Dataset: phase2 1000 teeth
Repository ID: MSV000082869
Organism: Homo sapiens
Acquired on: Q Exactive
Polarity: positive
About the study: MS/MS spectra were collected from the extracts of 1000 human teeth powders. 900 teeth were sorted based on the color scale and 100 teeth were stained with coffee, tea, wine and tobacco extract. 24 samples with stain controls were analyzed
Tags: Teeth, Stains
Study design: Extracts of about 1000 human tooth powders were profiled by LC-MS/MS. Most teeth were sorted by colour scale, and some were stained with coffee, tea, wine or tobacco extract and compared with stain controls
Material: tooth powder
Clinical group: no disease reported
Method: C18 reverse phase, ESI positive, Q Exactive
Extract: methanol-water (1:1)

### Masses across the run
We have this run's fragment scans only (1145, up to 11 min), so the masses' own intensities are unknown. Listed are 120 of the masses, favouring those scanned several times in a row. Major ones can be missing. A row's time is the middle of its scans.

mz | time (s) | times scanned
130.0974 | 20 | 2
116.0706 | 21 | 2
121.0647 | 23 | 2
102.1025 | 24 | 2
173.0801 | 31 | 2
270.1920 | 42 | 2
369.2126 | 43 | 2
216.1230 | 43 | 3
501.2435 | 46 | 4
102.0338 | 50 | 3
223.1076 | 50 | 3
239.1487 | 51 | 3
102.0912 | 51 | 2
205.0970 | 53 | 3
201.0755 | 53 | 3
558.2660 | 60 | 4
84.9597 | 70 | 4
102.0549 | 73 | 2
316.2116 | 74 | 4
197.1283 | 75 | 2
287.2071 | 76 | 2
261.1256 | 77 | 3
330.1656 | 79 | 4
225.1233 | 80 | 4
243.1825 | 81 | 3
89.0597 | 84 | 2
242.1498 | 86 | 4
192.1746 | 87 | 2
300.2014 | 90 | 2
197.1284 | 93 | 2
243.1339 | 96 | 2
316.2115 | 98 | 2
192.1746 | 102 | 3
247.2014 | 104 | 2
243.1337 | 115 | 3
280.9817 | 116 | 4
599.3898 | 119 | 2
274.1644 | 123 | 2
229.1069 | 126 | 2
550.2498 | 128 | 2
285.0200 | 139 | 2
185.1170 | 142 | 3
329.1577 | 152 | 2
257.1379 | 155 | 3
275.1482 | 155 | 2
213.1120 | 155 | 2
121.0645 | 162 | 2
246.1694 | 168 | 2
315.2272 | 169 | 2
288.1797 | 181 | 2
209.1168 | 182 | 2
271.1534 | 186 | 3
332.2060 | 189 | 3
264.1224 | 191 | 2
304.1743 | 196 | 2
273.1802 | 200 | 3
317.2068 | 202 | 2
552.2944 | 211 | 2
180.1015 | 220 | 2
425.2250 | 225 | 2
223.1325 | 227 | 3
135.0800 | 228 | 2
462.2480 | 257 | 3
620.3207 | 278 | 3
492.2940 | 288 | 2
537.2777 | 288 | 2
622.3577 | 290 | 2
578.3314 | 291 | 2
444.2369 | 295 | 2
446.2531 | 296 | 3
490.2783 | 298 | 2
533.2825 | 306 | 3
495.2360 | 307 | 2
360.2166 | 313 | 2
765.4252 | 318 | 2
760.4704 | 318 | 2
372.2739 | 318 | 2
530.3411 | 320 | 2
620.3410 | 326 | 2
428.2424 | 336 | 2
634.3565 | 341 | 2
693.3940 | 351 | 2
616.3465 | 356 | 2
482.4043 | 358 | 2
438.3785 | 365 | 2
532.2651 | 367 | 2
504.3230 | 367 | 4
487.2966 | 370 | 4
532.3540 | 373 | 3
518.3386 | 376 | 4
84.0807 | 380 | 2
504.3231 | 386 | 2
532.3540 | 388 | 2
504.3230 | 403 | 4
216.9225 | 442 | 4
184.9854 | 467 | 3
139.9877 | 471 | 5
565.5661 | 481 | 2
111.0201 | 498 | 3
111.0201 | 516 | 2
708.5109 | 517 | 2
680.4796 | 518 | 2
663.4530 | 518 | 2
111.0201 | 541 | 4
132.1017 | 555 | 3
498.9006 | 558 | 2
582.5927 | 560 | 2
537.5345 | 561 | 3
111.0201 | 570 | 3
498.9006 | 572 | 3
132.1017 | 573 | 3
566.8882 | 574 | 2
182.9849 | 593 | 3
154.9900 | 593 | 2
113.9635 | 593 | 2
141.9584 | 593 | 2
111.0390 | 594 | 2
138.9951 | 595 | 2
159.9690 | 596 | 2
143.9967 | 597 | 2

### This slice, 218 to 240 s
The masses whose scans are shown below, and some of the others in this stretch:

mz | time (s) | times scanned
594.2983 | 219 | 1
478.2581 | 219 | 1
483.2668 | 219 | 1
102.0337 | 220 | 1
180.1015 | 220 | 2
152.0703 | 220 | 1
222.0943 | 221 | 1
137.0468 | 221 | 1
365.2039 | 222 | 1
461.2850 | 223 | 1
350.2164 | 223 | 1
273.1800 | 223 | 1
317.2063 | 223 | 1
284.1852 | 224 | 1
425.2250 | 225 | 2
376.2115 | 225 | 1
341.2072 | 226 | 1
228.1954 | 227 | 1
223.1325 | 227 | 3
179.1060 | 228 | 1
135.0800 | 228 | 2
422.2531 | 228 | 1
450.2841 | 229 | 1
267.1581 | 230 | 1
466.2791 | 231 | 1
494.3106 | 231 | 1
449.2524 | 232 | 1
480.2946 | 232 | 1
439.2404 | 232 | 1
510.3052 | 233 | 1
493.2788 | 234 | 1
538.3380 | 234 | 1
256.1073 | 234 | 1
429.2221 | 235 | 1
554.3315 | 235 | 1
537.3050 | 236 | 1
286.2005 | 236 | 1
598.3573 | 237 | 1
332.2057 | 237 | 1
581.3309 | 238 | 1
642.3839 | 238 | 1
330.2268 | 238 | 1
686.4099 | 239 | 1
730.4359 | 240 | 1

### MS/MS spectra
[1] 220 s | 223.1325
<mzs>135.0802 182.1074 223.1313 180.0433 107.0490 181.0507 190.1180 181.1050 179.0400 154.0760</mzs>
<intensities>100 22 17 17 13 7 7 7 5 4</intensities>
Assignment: Ion C13H19O3+, likely [M+H]+ of C13H18O3; structure open. A better scan would help confirm this.
Fragment ions:
- 107.0490: C7H7O+
- 135.0802: C9H11O+ (C4H8O2 lost)
- 223.1313: C13H19O3+ (precursor)

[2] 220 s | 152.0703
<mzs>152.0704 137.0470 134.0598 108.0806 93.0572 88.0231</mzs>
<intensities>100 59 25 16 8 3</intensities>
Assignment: Composition C8H10NO2+; not identified further. Likely class: Benzene and substituted derivatives. Possibly formed in the source.
Fragment ions:
- 93.0572: C6H7N+•
- 108.0806: C7H10N+ (CO2 lost)
- 134.0598: C8H8NO+ (H2O lost)
- 137.0470: C7H7NO2+•
- 152.0704: C8H10NO2+ (precursor)

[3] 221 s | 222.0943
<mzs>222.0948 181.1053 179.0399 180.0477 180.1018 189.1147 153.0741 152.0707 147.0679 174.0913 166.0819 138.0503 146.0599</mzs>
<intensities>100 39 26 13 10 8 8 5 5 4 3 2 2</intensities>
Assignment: Ion C12H16NOS+, likely [M+H]+ of C12H15NOS; structure open.
Ranked candidates for C12H15NOS [M+H]+:
- 1-isothiocyanato-4-methoxy-2-methyl-5-propan-2-ylbenzene, COc1cc(C)c(N=C=S)cc1C(C)C (0.11)
- none of these (0.89)
Fragment ions:
- 146.0599: C9H8NO+ (C3H8S lost)
- 147.0679: C9H9NO+•
- 153.0741: C9H13S+ (C3H3NO lost)
- 174.0913: C11H12NO+ (CH4S lost)
- 179.0399: C9H9NOS+•
- 180.0477: C9H10NOS+ (C3H6 lost)
- 189.1147: C12H15NO+•
- 222.0948: C12H16NOS+ (precursor)

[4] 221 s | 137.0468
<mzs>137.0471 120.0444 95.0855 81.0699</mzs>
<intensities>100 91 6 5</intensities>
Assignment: Formula: undetermined. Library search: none.

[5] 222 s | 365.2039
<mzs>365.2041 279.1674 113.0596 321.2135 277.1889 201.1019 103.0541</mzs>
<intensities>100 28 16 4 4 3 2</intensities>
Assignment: Neutral losses: CO2 to 321.2135. Fragments with one fitting formula: 113.0596 C6H9O2+, 103.0541 C8H7+. Formula: undetermined. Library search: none.

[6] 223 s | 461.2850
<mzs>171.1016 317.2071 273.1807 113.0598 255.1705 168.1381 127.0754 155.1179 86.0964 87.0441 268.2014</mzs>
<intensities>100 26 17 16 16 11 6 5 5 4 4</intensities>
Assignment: Ion C22H41N2O8+, likely [M+H]+ of C22H40N2O8; structure open.
Fragment ions:
- 86.0964: C5H12N+
- 87.0441: C4H7O2+
- 113.0598: C6H9O2+
- 127.0754: C7H11O2+
- 155.1179: C8H15N2O+
- 168.1381: C10H18NO+
- 171.1016: C9H15O3+
- 255.1705: C13H23N2O3+
- 273.1807: C13H25N2O4+
- 317.2071: C15H29N2O5+

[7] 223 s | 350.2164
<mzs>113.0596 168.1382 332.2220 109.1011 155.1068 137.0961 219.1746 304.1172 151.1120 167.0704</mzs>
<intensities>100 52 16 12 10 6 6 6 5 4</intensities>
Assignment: Formula candidates: C16H32NO7+, score 0.83. Top candidate: [M+NH4]+ of C16H28O7. Under C16H32NO7+: assigned product ions: 219.1746 C15H23O+, 168.1382 C10H18NO+, 167.0704 C9H11O3+, 155.1068 C9H15O2+, 151.1120 C10H15O+, 137.0961 C9H13O+, 113.0596 C6H9O2+, 109.1011 C8H13+. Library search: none.

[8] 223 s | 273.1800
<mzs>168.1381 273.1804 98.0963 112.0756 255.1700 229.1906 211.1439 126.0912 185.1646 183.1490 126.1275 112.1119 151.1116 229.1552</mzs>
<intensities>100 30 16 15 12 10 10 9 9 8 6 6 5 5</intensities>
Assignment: Composition C13H25N2O4+; not identified further.
Fragment ions:
- 98.0963: C6H12N+
- 112.0756: C6H10NO+
- 112.1119: C7H14N+
- 126.0912: C7H12NO+
- 126.1275: C8H16N+
- 151.1116: C10H15O+
- 168.1381: C10H18NO+
- 183.1490: C10H19N2O+ (C3H6O3 lost)
- 185.1646: C10H21N2O+ (C3H4O3 lost)
- 211.1439: C11H19N2O2+ (C2H6O2 lost)
- 229.1552: C11H21N2O3+ (C2H4O lost)
- 229.1906: C12H25N2O2+ (CO2 lost)
- 255.1700: C13H23N2O3+ (H2O lost)
- 273.1804: C13H25N2O4+ (precursor)

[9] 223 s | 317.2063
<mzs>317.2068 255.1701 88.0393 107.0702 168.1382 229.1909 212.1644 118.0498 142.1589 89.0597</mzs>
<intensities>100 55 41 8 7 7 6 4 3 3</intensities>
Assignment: Tentative composition C15H29N2O5+. A better scan would help confirm this.
Fragment ions:
- 88.0393: C3H6NO2+
- 89.0597: C4H9O2+
- 107.0702: C4H11O3+
- 118.0498: C4H8NO3+
- 142.1589: C9H20N+
- 168.1382: C10H18NO+
- 212.1644: C12H22NO2+
- 229.1909: C12H25N2O2+ (C3H4O3 lost)
- 255.1701: C13H23N2O3+ (C2H6O2 lost)
- 317.2068: C15H29N2O5+ (precursor)

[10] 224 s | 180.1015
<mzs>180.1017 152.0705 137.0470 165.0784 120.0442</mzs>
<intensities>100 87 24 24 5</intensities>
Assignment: Composition C10H14NO2+; not identified further.
Fragment ions:
- 120.0442: C7H6NO+ (C3H8O lost)
- 137.0470: C7H7NO2+•
- 152.0705: C8H10NO2+ (C2H4 lost)
- 165.0784: C9H11NO2+•
- 180.1017: C10H14NO2+ (precursor)

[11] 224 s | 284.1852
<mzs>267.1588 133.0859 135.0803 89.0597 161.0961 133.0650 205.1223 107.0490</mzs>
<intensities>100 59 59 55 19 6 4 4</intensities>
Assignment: Ion C15H26NO4+, likely [M+NH4]+ of C15H22O4; structure open.
Fragment ions:
- 107.0490: C7H7O+
- 133.0650: C9H9O+
- 135.0803: C9H11O+
- 205.1223: C13H17O2+
- 267.1588: C15H23O4+ (NH3 lost)

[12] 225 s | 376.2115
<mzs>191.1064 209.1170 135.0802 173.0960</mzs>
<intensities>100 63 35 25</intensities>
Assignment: Bisphenol A (2,3-dihydroxypropyl) glycidyl ether, C21H26O5, [M+NH4]+, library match (level 2). SMILES CC(C)(c1ccc(OCC(O)CO)cc1)c1ccc(OCC2CO2)cc1.
Fragment ions:
- 135.0802: C9H11O+
- 173.0960: C12H13O+
- 191.1064: C12H15O2+ (*C(C)(C)c1ccc(OCC2CO2)cc1)
- 209.1170: C12H17O3+ (*C(C)(C)c1ccc(OCC(O)CO)cc1)

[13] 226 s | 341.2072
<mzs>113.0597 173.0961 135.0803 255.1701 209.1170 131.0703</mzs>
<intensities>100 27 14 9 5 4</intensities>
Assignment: Formula candidates: C17H29N2O5+, score 0.61. Top candidate: [M+H]+ of C17H28N2O5. Under C17H29N2O5+: assigned product ions: 255.1701 C13H23N2O3+, 209.1170 C12H17O3+, 173.0961 C12H13O+, 135.0803 C9H11O+, 131.0703 C6H11O3+, 113.0597 C6H9O2+. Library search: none.

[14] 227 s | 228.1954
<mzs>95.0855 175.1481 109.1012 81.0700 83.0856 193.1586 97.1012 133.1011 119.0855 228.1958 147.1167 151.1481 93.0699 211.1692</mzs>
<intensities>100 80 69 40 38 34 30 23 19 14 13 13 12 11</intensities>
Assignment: Composition C13H26NO2+; not identified further.
Fragment ions:
- 81.0700: C6H9+
- 83.0856: C6H11+
- 93.0699: C7H9+
- 95.0855: C7H11+
- 97.1012: C7H13+
- 109.1012: C8H13+
- 119.0855: C9H11+
- 133.1011: C10H13+
- 147.1167: C11H15+
- 151.1481: C11H19+ (C2H7NO2 lost)
- 175.1481: C13H19+ (2 H2O + NH3 lost)
- 193.1586: C13H21O+ (H2O + NH3 lost)
- 211.1692: C13H23O2+ (NH3 lost)
- 228.1958: C13H26NO2+ (precursor)

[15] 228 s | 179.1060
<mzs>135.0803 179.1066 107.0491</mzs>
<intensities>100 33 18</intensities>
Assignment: Composition C11H15O2+; not identified further.
Ranked candidates for C11H14O2 [M+H]+:
- 3-(4-hydroxyphenyl)-3-methylbutanal, CC(C)(CC=O)c1ccc(O)cc1 (0.21)
- 2,4,4-trimethyl-1,3-benzodioxine, CC1Oc2ccccc2C(C)(C)O1 (0.03)
- none of these (0.76)
Fragment ions:
- 107.0491: C7H7O+ (C4H8O lost)
- 135.0803: C9H11O+ (C2H4O lost)
- 179.1066: C11H15O2+ (precursor)

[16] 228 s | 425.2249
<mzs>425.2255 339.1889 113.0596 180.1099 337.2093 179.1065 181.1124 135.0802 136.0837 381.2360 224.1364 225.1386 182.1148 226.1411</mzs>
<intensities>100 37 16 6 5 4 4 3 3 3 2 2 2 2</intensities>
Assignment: Ion C19H34N2NaO7+, likely [M+Na]+ of C19H34N2O7; structure open.
Ranked candidates for C19H34N2O7 [M+Na]+:
- C=C(C)C(=O)OCCOC(=O)NCC(C)(C)CC(C)CCNC(=O)OCCO (0.11)
- C=C(C)C(=O)OCCOC(=O)NCCC(C)CC(C)(C)CNC(=O)OCCO (0.09)
- C=C(C)C(=O)OCCOC(=O)NCC(C)CC(C)(C)CCNC(=O)OCCO (in silico) (0.07)
- C=C(C)C(=O)OCCOC(=O)NCCC(C)(C)CC(C)CNC(=O)OCCO (in silico) (0.06)
- none of these (0.67)
Fragment ions:
- 113.0596: C6H9O2+
- 135.0802: C9H11O+
- 179.1065: C11H15O2+
- 225.1386: C15H17N2+
- 226.1411: C10H21NNaO3+
- 337.2093: C16H30N2NaO4+ (C3H4O3 lost)
- 339.1889: C15H28N2NaO5+ (C4H6O2 lost)
- 381.2360: C18H34N2NaO5+ (CO2 lost)
- 425.2255: C19H34N2NaO7+ (precursor)

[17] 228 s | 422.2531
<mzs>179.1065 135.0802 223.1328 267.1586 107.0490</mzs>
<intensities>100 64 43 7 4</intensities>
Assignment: Composition C23H36NO6+; not identified further. Likely class: Benzene and substituted derivatives.
Fragment ions:
- 107.0490: C7H7O+
- 135.0802: C9H11O+
- 179.1065: C11H15O2+
- 223.1328: C13H19O3+
- 267.1586: C15H23O4+

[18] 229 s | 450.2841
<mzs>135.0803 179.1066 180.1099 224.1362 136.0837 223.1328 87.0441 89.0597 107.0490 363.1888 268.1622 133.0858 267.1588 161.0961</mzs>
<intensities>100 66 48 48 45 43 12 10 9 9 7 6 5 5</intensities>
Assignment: Ion C25H40NO6+, likely [M+NH4]+ of C25H36O6; structure open.
Fragment ions:
- 87.0441: C4H7O2+
- 107.0490: C7H7O+
- 135.0803: C9H11O+
- 161.0961: C11H13O+
- 179.1066: C11H15O2+
- 223.1328: C13H19O3+
- 267.1588: C15H23O4+

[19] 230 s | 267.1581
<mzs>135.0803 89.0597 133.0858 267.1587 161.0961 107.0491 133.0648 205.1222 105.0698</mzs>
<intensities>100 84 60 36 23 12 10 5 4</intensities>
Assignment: Composition C15H23O4+; not identified further.
Fragment ions:
- 105.0698: C8H9+
- 107.0491: C7H7O+
- 133.0648: C9H9O+
- 135.0803: C9H11O+
- 161.0961: C11H13O+
- 205.1222: C13H17O2+ (C2H6O2 lost)
- 267.1587: C15H23O4+ (precursor)

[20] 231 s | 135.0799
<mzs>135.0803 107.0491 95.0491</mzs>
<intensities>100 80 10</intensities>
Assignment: Composition C9H11O+; not identified further.
Fragment ions:
- 95.0491: C6H7O+ (C3H4 lost)
- 107.0491: C7H7O+ (C2H4 lost)
- 135.0803: C9H11O+ (precursor)

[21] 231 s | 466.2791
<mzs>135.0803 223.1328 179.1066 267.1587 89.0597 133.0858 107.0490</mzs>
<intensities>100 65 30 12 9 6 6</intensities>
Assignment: Ion C25H40NO7+, likely [M+NH4]+ of C25H36O7; structure open.
Ranked candidates for C25H36O7 [M+NH4]+:
- CC(C)(c1ccc(OCCOCCO)cc1)c1ccc(OCCOCCOCCO)cc1 (in silico) (0.21)
- none of these (0.79)
Fragment ions:
- 107.0490: C7H7O+
- 135.0803: C9H11O+
- 179.1066: C11H15O2+
- 223.1328: C13H19O3+
- 267.1587: C15H23O4+

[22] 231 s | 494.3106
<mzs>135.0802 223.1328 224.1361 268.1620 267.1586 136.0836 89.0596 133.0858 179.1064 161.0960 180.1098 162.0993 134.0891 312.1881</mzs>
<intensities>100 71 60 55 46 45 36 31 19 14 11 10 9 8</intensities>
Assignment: Ion C27H44NO7+, likely [M+NH4]+ of C27H40O7; structure open.
Fragment ions:
- 135.0802: C9H11O+
- 161.0960: C11H13O+
- 179.1064: C11H15O2+
- 223.1328: C13H19O3+
- 267.1586: C15H23O4+

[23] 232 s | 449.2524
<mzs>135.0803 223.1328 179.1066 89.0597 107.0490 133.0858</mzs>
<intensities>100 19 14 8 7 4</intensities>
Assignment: Elutes with scan 21, and the two masses fit one molecule, C25H36O7, as [M+NH4]+ there and [M+H]+ here. That would make the ion C25H37O7+.
Ranked candidates for C25H36O7 [M+H]+:
- CC(C)(c1ccc(OCCOCCO)cc1)c1ccc(OCCOCCOCCO)cc1 (in silico) (0.14)
- CC(C)(c1ccc(OCCOCCO)cc1)c1ccc(OCCOCCO)c(CCO)c1 (0.07)
- CC(C)(c1ccc(OCCO)cc1)c1ccc(OCCOCCOCCOCCO)cc1 (in silico) (0.05)
- none of these (0.74)
Fragment ions:
- 107.0490: C7H7O+
- 135.0803: C9H11O+
- 179.1066: C11H15O2+
- 223.1328: C13H19O3+

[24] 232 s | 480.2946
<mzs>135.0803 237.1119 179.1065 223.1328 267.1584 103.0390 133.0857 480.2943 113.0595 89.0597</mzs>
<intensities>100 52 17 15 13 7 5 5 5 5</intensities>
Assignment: Ion C26H42NO7+, likely [M+NH4]+ of C26H38O7; structure open.
Fragment ions:
- 103.0390: C4H7O3+
- 113.0595: C6H9O2+
- 135.0803: C9H11O+
- 179.1065: C11H15O2+
- 223.1328: C13H19O3+
- 237.1119: C13H17O4+
- 267.1584: C15H23O4+
- 480.2943: C26H42NO7+ (precursor)

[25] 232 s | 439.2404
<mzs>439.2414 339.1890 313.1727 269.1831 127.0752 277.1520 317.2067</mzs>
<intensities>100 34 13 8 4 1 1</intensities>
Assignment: Tentative composition C20H36N2NaO7+. Another ion of the same compound would help confirm this.
Fragment ions:
- 127.0752: C7H11O2+
- 269.1831: C12H26N2NaO3+
- 277.1520: C13H22N2NaO3+
- 313.1727: C13H26N2NaO5+
- 317.2067: C15H29N2O5+
- 339.1890: C15H28N2NaO5+
- 439.2414: C20H36N2NaO7+ (precursor)

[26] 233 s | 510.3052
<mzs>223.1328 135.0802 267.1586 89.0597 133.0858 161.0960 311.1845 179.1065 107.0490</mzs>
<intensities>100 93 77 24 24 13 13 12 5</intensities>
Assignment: Ion C27H44NO8+, likely [M+NH4]+ of C27H40O8; structure open.
Ranked candidates for C27H40O8 [M+NH4]+:
- CC(C)(c1ccc(OCCOCCOCCO)cc1)c1ccc(OCCOCCOCCO)cc1 (0.25)
- CC(C)(c1ccc(OCCOCCO)cc1)c1ccc(OCCOCCOCCOCCO)cc1 (in silico) (0.08)
- CCC(c1ccc(OCCOCCOCCO)cc1)c1ccc(OCCOCCOCCO)cc1 (0.04)
- none of these (0.63)
Fragment ions:
- 107.0490: C7H7O+
- 135.0802: C9H11O+
- 161.0960: C11H13O+
- 179.1065: C11H15O2+
- 223.1328: C13H19O3+
- 267.1586: C15H23O4+
- 311.1845: C17H27O5+

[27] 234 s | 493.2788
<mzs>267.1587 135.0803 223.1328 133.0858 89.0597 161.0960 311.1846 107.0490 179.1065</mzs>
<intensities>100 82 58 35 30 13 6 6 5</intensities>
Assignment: Comes out with scan 26, and the two masses fit one molecule, C27H40O8, as [M+NH4]+ there and [M+H]+ here. [M+H]+ of C27H40O8; best candidate, uncertain: CC(C)(c1ccc(OCCOCCOCCO)cc1)c1ccc(OCCOCCOCCO)cc1. Likely class: Benzene and substituted derivatives.
Ranked candidates for C27H40O8 [M+H]+:
- CC(C)(c1ccc(OCCOCCOCCO)cc1)c1ccc(OCCOCCOCCO)cc1 (0.52)
- CCC(c1ccc(OCCOCCOCCO)cc1)c1ccc(OCCOCCOCCO)cc1 (0.04)
- none of these (0.44)
Fragment ions:
- 107.0490: C7H7O+
- 135.0803: C9H11O+
- 161.0960: C11H13O+
- 179.1065: C11H15O2+
- 223.1328: C13H19O3+
- 267.1587: C15H23O4+
- 311.1846: C17H27O5+

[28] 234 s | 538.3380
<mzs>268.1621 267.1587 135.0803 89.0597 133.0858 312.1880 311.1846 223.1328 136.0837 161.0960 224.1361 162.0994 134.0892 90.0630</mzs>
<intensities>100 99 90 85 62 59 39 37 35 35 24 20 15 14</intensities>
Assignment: Fragments with one fitting formula: 135.0803 C9H11O+, 133.0858 C6H13O3+, 89.0597 C4H9O2+. Commonly read as 133.0858 (polyethylene glycol unit), 89.0597 (polyethylene glycol unit), though other structures fit. Formula: undetermined. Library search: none.

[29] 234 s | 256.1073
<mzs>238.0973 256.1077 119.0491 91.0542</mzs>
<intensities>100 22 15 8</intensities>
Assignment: Ion C14H14N3O2+, likely [M+H]+ of C14H13N3O2; structure open.
Ranked candidates for C14H13N3O2 [M+H]+:
- 2-(benzotriazol-2-yl)-4-(2-hydroxyethyl)phenol, OCCc1ccc(O)c(-n2nc3ccccc3n2)c1 (0.37)
- 2-(benzotriazol-2-yl)-4-(1-hydroxyethyl)phenol, CC(O)c1ccc(O)c(-n2nc3ccccc3n2)c1 (0.06)
- 1-[2-(benzotriazol-2-yl)phenyl]ethane-1,1-diol, CC(O)(O)c1ccccc1-n1nc2ccccc2n1 (0.05)
- 3-(benzotriazol-2-yl)-4-(2-hydroxyethyl)phenol, OCCc1ccc(O)cc1-n1nc2ccccc2n1 (0.04)
- none of these (0.48)
Fragment ions:
- 91.0542: C7H7+
- 119.0491: C8H7O+
- 238.0973: C14H12N3O+ (H2O lost)
- 256.1077: C14H14N3O2+ (precursor)

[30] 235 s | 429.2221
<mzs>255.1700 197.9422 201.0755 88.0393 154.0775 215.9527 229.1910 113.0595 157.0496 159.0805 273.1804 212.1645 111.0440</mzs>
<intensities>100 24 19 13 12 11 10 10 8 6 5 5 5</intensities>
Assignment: Ion C20H33N2O8+, likely [M+H]+ of C20H32N2O8; structure open.
Fragment ions:
- 88.0393: C3H6NO2+
- 111.0440: C6H7O2+
- 113.0595: C6H9O2+
- 154.0775: C12H10+•
- 157.0496: C7H9O4+
- 159.0805: C11H11O+
- 201.0755: C9H13O5+
- 212.1645: C12H22NO2+
- 229.1910: C12H25N2O2+
- 255.1700: C13H23N2O3+
- 273.1804: C13H25N2O4+

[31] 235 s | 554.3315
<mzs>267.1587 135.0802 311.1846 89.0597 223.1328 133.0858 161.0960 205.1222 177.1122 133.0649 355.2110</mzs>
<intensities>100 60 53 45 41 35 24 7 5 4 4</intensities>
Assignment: Ion C29H48NO9+, likely [M+NH4]+ of C29H44O9; structure open.
Ranked candidates for C29H44O9 [M+NH4]+:
- CC(C)(c1ccc(OCCOCCOCCO)cc1)c1ccc(OCCOCCOCCOCCO)cc1 (in silico) (0.16)
- CC(C)(c1ccc(OCCOCCOCCO)cc1)c1ccc(OCCOCCOCCO)c(CCO)c1 (0.06)
- none of these (0.78)
Fragment ions:
- 89.0597: C4H9O2+
- 133.0649: C9H9O+
- 133.0858: C6H13O3+
- 135.0802: C9H11O+
- 161.0960: C11H13O+
- 177.1122: C8H17O4+
- 205.1222: C13H17O2+
- 223.1328: C13H19O3+
- 267.1587: C15H23O4+
- 311.1846: C17H27O5+
- 355.2110: C19H31O6+

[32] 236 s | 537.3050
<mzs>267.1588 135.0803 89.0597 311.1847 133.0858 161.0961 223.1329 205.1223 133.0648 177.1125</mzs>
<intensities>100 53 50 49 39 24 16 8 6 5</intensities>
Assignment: Comes out with scan 31, and the two masses fit one molecule, C29H44O9, as [M+NH4]+ there and [M+H]+ here. That would make the ion C29H45O9+.
Ranked candidates for C29H44O9 [M+H]+:
- CC(C)(c1ccc(OCCOCCOCCO)cc1)c1ccc(OCCOCCOCCOCCO)cc1 (in silico) (0.19)
- CC(C)(c1ccc(OCCOCCOCCO)cc1)c1ccc(OCCOCCOCCO)c(CCO)c1 (0.07)
- none of these (0.74)
Fragment ions:
- 89.0597: C4H9O2+
- 133.0648: C9H9O+
- 133.0858: C6H13O3+
- 135.0803: C9H11O+
- 161.0961: C11H13O+
- 177.1125: C8H17O4+
- 205.1223: C13H17O2+
- 223.1329: C13H19O3+
- 267.1588: C15H23O4+
- 311.1847: C17H27O5+

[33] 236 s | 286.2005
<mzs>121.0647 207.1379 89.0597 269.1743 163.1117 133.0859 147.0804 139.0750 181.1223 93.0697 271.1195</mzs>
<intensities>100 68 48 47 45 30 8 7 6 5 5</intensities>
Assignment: Ion C15H28NO4+, likely [M+NH4]+ of C15H24O4; structure open.
Fragment ions:
- 93.0697: C7H9+
- 121.0647: C8H9O+
- 139.0750: C8H11O2+
- 147.0804: C10H11O+
- 181.1223: C11H17O2+
- 207.1379: C13H19O2+
- 269.1743: C15H25O4+ (NH3 lost)

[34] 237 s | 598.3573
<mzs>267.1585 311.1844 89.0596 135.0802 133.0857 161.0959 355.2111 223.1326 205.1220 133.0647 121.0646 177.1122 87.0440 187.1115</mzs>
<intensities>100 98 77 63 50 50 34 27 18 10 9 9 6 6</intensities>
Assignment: Tentatively CC(C)(c1ccc(OCCOCCOCCOCCO)cc1)c1ccc(OCCOCCOCCOCCO)cc1 or a related isomer (C31H48O10, [M+NH4]+). Likely class: Benzene and substituted derivatives.
Ranked candidates for C31H48O10 [M+NH4]+:
- CC(C)(c1ccc(OCCOCCOCCOCCO)cc1)c1ccc(OCCOCCOCCOCCO)cc1 (0.37)
- CCC(c1ccc(OCCOCCOCCOCCO)cc1)c1ccc(OCCOCCOCCOCCO)cc1 (0.07)
- CC(C)(c1ccc(OCCOCCOCCO)cc1)c1ccc(OCCOCCOCCOCCO)c(CCO)c1 (0.03)
- none of these (0.53)
Fragment ions:
- 87.0440: C4H7O2+
- 89.0596: C4H9O2+
- 121.0646: C8H9O+
- 133.0647: C9H9O+
- 133.0857: C6H13O3+
- 135.0802: C9H11O+
- 161.0959: C11H13O+
- 177.1122: C8H17O4+
- 187.1115: C13H15O+
- 205.1220: C13H17O2+
- 223.1326: C13H19O3+
- 267.1585: C15H23O4+
- 311.1844: C17H27O5+
- 355.2111: C19H31O6+

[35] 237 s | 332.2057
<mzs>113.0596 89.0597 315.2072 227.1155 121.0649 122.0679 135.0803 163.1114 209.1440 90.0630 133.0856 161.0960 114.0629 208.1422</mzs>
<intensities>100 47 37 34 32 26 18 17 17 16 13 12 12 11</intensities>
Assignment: Composition C16H30NO6+; not identified further. A better scan would help confirm this.
Fragment ions:
- 89.0597: C4H9O2+
- 113.0596: C6H9O2+
- 121.0649: C8H9O+
- 133.0856: C6H13O3+
- 135.0803: C9H11O+
- 161.0960: C11H13O+
- 163.1114: C11H15O+
- 227.1155: C11H17NO4+•

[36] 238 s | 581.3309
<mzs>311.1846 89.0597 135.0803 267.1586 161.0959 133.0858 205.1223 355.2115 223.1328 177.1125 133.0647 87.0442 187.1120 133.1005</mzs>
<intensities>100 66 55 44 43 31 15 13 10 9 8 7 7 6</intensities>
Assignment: Comes out with scan 34, and the two masses fit one molecule, C31H48O10, as [M+NH4]+ there and [M+H]+ here. Tentatively CC(C)(c1ccc(OCCOCCOCCOCCO)cc1)c1ccc(OCCOCCOCCOCCO)cc1 or a related isomer (C31H48O10, [M+H]+). Likely class: Benzene and substituted derivatives.
Ranked candidates for C31H48O10 [M+H]+:
- CC(C)(c1ccc(OCCOCCOCCOCCO)cc1)c1ccc(OCCOCCOCCOCCO)cc1 (0.35)
- CCC(c1ccc(OCCOCCOCCOCCO)cc1)c1ccc(OCCOCCOCCOCCO)cc1 (0.05)
- none of these (0.60)
Fragment ions:
- 87.0442: C4H7O2+
- 89.0597: C4H9O2+
- 133.0647: C9H9O+
- 133.0858: C6H13O3+
- 133.1005: C10H13+
- 135.0803: C9H11O+
- 161.0959: C11H13O+
- 177.1125: C8H17O4+
- 187.1120: C13H15O+
- 205.1223: C13H17O2+
- 223.1328: C13H19O3+
- 267.1586: C15H23O4+
- 311.1846: C17H27O5+
- 355.2115: C19H31O6+

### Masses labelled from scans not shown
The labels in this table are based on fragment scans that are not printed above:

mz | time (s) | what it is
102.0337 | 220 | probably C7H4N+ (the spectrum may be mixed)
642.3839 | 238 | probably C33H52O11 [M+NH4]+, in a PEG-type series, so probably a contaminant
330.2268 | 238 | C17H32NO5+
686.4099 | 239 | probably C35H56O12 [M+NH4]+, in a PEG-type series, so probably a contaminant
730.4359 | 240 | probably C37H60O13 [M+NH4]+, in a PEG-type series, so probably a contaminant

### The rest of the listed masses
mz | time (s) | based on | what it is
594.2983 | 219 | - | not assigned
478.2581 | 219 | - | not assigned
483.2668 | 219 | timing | probably [M+Na]+ of the molecule that gives 461.2850 (C22H40N2O8)
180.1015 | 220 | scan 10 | C10H14NO2+
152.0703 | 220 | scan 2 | C8H10NO2+
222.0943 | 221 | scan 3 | probably C12H15NOS [M+H]+
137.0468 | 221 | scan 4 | not assigned
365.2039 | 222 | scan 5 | not assigned
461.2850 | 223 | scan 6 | probably C22H40N2O8 [M+H]+
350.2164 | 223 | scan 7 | not assigned
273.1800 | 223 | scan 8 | C13H25N2O4+
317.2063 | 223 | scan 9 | tentatively C15H29N2O5+
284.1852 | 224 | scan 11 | probably C15H22O4 [M+NH4]+
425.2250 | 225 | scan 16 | probably C19H34N2O7 [M+Na]+
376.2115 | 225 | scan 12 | putatively Bisphenol A (2,3-dihydroxypropyl) glycidyl ether, C21H26O5 [M+NH4]+, usually a lab contaminant
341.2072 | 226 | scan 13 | not assigned
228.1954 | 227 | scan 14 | C13H26NO2+
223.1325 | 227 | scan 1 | probably C13H18O3 [M+H]+
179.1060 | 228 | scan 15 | C11H15O2+
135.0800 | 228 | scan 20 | C9H11O+
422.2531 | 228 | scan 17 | C23H36NO6+, in a PEG-type series, so probably a contaminant
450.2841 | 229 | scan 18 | probably C25H36O6 [M+NH4]+
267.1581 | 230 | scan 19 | C15H23O4+
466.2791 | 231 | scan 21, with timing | probably [M+NH4]+ of the molecule that gives 449.2524 (C25H36O7)
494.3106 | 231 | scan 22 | probably C27H40O7 [M+NH4]+
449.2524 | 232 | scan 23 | probably C25H36O7 [M+H]+
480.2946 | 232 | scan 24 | probably C26H38O7 [M+NH4]+
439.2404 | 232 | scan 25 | tentatively C20H36N2NaO7+
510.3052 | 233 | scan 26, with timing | probably [M+NH4]+ of the molecule that gives 493.2788 (C27H40O8), usually a lab contaminant
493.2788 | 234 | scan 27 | tentatively CC(C)(c1ccc(OCCOCCOCCO)cc1)c1ccc(OCCOCCOCCO)cc1, C27H40O8 [M+H]+, usually a lab contaminant
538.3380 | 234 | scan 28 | not assigned
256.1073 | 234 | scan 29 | probably C14H13N3O2 [M+H]+
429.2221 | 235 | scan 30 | probably C20H32N2O8 [M+H]+
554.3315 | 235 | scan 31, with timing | probably [M+NH4]+ of the molecule that gives 537.3050 (C29H44O9)
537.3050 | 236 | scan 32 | probably C29H44O9 [M+H]+
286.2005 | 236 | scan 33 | probably C15H24O4 [M+NH4]+
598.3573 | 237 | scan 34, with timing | probably [M+NH4]+ of the molecule that gives 581.3309 (C31H48O10), usually a lab contaminant
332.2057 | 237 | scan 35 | probably C16H30NO6+
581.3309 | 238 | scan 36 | tentatively CC(C)(c1ccc(OCCOCCOCCOCCO)cc1)c1ccc(OCCOCCOCCOCCO)cc1 or an isomer, C31H48O10 [M+H]+, usually a lab contaminant

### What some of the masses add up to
- At 223 s, 2 masses probably come from one molecule, C22H40N2O8: 461.2850 [M+H]+ and 483.2668 [M+Na]+.
- At 232 s, 2 masses probably come from one molecule, C25H36O7: 449.2524 [M+H]+ and 466.2791 [M+NH4]+.
- At 234 s, 2 masses probably come from one molecule, tentatively CC(C)(c1ccc(OCCOCCOCCO)cc1)c1ccc(OCCOCCOCCO)cc1 (C27H40O8), usually a lab contaminant: 493.2788 [M+H]+ and 510.3052 [M+NH4]+.
- At 236 s, 2 masses probably come from one molecule, C29H44O9: 537.3050 [M+H]+ and 554.3315 [M+NH4]+.
- At 238 s, 2 masses probably come from one molecule, tentatively CC(C)(c1ccc(OCCOCCOCCOCCO)cc1)c1ccc(OCCOCCOCCOCCO)cc1 or an isomer (C31H48O10), usually a lab contaminant: 581.3309 [M+H]+ and 598.3573 [M+NH4]+.